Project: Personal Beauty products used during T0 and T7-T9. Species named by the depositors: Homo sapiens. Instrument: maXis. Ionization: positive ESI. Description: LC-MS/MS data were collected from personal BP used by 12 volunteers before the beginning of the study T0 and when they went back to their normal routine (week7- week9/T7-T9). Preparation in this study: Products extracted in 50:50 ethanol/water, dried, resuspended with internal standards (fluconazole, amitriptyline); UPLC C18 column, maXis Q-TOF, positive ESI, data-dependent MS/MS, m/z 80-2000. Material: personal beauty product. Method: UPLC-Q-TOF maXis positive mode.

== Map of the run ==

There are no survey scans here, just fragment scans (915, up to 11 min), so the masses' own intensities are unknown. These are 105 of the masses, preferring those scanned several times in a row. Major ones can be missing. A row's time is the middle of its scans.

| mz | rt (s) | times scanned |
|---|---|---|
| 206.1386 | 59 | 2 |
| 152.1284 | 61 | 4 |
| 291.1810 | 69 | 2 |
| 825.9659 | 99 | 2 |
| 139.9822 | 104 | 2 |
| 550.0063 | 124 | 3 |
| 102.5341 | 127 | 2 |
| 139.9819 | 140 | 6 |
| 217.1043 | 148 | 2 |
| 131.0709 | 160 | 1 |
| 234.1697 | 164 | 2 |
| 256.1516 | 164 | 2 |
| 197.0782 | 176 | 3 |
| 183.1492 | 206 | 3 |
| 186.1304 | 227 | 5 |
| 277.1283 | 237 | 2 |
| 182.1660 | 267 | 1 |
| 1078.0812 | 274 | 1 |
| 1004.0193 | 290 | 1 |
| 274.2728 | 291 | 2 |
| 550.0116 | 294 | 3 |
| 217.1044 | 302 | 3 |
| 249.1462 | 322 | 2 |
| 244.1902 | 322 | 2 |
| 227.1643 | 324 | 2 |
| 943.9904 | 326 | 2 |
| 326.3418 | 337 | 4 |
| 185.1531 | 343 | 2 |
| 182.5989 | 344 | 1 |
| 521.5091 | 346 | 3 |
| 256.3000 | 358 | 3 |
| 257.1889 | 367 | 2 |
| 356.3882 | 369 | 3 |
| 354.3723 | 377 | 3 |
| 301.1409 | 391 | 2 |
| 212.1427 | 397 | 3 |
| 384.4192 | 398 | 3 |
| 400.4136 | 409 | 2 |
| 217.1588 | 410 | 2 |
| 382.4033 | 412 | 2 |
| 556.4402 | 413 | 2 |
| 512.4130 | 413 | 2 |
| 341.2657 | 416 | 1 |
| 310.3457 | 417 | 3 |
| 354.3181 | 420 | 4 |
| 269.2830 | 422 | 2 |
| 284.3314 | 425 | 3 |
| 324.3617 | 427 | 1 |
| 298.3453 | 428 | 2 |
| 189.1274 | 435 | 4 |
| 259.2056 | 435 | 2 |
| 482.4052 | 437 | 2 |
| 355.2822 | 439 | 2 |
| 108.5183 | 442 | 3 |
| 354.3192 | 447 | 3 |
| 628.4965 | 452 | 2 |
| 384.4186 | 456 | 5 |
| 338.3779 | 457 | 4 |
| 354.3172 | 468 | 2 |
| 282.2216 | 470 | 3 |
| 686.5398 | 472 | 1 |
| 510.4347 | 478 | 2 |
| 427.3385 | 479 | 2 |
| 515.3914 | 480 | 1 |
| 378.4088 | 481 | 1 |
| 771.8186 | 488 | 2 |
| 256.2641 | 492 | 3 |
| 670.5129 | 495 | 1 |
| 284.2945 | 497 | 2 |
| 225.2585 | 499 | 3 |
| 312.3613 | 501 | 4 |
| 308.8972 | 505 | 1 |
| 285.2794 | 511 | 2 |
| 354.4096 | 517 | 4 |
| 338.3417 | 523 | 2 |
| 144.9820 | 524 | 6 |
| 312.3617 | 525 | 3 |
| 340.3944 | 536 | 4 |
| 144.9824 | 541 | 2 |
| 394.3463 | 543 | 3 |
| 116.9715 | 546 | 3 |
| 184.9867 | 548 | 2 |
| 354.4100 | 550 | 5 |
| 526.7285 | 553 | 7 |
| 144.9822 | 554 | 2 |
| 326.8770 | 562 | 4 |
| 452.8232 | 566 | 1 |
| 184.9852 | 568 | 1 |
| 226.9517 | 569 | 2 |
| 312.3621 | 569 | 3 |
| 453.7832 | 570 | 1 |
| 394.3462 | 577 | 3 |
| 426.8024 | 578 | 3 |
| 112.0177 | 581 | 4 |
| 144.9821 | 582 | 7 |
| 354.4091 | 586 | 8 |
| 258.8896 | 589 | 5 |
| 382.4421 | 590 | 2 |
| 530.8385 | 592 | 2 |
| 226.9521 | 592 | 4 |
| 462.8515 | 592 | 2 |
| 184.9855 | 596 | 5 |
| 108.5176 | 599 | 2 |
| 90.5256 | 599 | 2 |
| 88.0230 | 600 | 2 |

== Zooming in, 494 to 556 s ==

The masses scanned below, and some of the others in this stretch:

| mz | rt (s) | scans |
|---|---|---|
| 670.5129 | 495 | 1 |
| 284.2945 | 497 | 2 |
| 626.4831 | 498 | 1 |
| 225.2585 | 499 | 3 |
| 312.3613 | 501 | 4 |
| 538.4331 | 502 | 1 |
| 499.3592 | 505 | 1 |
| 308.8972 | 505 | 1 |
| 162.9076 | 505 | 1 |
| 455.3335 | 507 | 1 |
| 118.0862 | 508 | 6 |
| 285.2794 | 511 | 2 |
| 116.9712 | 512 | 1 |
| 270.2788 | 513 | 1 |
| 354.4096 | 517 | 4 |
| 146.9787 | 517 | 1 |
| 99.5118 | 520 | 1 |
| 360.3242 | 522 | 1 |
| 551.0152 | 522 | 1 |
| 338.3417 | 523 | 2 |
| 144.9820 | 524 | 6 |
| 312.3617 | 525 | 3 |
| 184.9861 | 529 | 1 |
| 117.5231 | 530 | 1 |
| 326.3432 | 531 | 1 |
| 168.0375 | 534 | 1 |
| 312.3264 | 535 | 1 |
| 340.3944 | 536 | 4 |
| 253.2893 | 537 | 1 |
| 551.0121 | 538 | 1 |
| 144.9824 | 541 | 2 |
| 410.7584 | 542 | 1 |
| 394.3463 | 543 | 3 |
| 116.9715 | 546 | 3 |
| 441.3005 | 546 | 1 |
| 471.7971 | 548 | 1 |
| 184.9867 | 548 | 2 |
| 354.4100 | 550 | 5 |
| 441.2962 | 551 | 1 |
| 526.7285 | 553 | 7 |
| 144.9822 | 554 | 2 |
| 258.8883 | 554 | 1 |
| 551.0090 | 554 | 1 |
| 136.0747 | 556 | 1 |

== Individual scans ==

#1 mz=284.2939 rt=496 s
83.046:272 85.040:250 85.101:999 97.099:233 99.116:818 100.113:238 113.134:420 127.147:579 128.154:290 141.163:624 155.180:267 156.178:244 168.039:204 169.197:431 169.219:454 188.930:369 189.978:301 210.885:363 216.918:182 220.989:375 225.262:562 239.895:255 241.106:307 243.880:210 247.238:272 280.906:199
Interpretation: Tentative composition C18H38NO+. Much of the strong signal is not assigned to this ion.

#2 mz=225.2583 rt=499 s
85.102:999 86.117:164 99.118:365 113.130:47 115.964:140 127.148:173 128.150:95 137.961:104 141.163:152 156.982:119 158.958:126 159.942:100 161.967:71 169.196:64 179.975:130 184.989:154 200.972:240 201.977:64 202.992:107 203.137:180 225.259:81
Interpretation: Tentative composition C16H33+.
Peaks: 85.102 = C6H13+ (loss of C10H20) | 99.118 = C7H15+ (loss of C9H18) | 127.148 = C9H19+ (loss of C7H14) | 141.163 = C10H21+ (loss of C6H12) | 169.196 = C12H25+ (loss of C4H8) | 225.259 = precursor

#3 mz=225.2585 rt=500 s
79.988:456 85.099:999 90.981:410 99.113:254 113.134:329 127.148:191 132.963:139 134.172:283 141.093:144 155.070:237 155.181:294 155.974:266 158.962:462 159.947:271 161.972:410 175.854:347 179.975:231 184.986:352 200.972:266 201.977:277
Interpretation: Tentative composition C16H33+. This scan alone may not settle the call. Much of the strong signal is not assigned to this ion.

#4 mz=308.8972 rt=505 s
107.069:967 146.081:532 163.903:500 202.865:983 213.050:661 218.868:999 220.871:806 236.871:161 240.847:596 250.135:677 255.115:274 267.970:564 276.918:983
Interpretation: Not annotated.

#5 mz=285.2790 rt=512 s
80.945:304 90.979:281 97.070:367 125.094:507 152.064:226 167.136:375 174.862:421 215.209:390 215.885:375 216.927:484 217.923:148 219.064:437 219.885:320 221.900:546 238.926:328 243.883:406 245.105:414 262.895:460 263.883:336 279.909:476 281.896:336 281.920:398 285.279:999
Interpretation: Composition C18H37O2+; not identified further. This scan alone may not settle the call. Much of the strong signal is not assigned to this ion.

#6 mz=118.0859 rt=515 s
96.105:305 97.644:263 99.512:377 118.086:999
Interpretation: Tentative composition C5H12NO2+. Possibly formed in the source.

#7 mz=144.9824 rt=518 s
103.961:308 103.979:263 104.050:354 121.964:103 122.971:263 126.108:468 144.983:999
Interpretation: Reads as inorganic or metal-containing ion. This scan alone may not settle the call.

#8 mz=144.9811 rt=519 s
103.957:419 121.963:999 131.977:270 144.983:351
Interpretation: Tentative composition C5H2N2NaS+.

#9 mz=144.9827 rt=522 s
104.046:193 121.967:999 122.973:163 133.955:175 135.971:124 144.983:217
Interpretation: Reads as inorganic or metal-containing ion. This scan alone may not settle the call.

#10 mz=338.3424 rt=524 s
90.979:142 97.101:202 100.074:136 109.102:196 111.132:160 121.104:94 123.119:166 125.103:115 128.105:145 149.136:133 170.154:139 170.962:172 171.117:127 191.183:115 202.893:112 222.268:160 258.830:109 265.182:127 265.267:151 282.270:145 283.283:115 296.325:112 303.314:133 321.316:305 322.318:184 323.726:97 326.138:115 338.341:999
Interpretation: Tentative composition C22H44NO+. Much of the strong signal is not assigned to this ion.

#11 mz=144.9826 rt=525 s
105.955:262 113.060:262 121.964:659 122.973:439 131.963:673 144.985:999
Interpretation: Reads as inorganic or metal-containing ion. This scan alone may not settle the call.

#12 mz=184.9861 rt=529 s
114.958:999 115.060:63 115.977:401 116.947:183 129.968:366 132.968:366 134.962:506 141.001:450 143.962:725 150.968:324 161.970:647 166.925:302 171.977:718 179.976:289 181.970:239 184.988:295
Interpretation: Reads as inorganic or metal-containing ion. This scan alone may not settle the call.

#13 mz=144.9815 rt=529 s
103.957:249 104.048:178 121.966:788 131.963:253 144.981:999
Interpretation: Reads as inorganic or metal-containing ion.

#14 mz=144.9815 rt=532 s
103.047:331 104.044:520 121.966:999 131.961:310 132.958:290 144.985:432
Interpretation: Reads as inorganic or metal-containing ion. This scan alone may not settle the call.

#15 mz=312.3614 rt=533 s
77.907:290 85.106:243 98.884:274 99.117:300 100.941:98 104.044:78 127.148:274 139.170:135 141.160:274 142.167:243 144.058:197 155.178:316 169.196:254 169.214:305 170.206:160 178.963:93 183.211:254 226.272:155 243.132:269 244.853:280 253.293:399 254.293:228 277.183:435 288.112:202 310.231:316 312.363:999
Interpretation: Not annotated.

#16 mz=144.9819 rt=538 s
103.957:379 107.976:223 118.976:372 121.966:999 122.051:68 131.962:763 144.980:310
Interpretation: Reads as inorganic or metal-containing ion.

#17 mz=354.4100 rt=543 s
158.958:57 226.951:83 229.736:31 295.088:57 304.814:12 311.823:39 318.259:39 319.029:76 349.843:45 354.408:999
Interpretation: Tentative composition C24H52N+.

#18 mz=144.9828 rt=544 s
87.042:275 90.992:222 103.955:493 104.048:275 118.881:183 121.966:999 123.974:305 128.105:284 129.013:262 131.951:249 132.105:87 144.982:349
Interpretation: Reads as inorganic or metal-containing ion. This scan alone may not settle the call.

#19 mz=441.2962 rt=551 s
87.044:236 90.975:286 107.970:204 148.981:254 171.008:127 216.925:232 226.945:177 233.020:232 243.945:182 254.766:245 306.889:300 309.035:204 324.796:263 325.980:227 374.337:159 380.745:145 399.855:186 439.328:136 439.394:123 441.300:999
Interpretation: Tentative composition C26H42NaO4+. Another ion of the same compound would help confirm this. Much of the strong signal is not assigned to this ion.

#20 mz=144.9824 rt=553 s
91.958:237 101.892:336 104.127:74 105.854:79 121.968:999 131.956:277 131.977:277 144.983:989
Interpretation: Reads as inorganic or metal-containing ion. This scan alone may not settle the call.

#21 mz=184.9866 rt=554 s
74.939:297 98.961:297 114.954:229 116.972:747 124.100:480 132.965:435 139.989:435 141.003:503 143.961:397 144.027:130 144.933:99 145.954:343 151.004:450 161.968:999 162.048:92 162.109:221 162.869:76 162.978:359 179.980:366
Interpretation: Reads as inorganic or metal-containing ion. This scan alone may not settle the call.

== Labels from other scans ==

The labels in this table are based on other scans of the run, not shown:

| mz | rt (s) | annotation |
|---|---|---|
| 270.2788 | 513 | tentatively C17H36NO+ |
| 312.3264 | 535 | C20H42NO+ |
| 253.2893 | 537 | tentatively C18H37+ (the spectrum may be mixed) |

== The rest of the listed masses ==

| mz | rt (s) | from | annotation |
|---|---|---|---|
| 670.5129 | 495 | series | likely a PEG-type polymer or detergent, in a series with steps of C2H4O |
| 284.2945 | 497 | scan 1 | tentatively C18H38NO+ (the spectrum may be mixed) |
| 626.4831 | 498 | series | likely a PEG-type polymer or detergent, in a series with steps of C2H4O |
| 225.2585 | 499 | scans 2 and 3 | tentatively C16H33+ |
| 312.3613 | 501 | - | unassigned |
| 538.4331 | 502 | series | likely a PEG-type polymer or detergent, in a series with steps of C2H4O |
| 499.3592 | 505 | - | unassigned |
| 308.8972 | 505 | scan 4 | unassigned |
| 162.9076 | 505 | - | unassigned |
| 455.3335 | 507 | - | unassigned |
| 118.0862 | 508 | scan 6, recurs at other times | tentatively C5H12NO2+ (perhaps background, or a peak's tail) |
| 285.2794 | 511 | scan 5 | probably C18H37O2+ (the spectrum may be mixed) |
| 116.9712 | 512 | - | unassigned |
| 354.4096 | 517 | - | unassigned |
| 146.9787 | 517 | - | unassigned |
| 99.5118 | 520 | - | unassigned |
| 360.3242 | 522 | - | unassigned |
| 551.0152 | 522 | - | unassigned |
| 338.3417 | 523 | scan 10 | tentatively C22H44NO+ (the spectrum may be mixed) |
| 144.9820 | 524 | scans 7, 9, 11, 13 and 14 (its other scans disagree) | probably an inorganic or metal-containing ion |
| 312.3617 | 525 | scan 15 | unassigned |
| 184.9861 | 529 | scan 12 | probably an inorganic or metal-containing ion |
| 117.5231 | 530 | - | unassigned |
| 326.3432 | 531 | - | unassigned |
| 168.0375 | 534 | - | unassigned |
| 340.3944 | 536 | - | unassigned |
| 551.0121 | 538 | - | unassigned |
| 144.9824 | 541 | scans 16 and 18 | probably an inorganic or metal-containing ion |
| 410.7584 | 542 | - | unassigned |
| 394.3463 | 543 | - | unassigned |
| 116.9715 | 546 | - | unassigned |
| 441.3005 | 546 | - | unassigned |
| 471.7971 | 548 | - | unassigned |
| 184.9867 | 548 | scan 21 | probably an inorganic or metal-containing ion |
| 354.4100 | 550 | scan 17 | tentatively C24H52N+ |
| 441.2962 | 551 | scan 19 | tentatively C26H42NaO4+ (the spectrum may be mixed) |
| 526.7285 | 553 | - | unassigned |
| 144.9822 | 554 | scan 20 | probably an inorganic or metal-containing ion |
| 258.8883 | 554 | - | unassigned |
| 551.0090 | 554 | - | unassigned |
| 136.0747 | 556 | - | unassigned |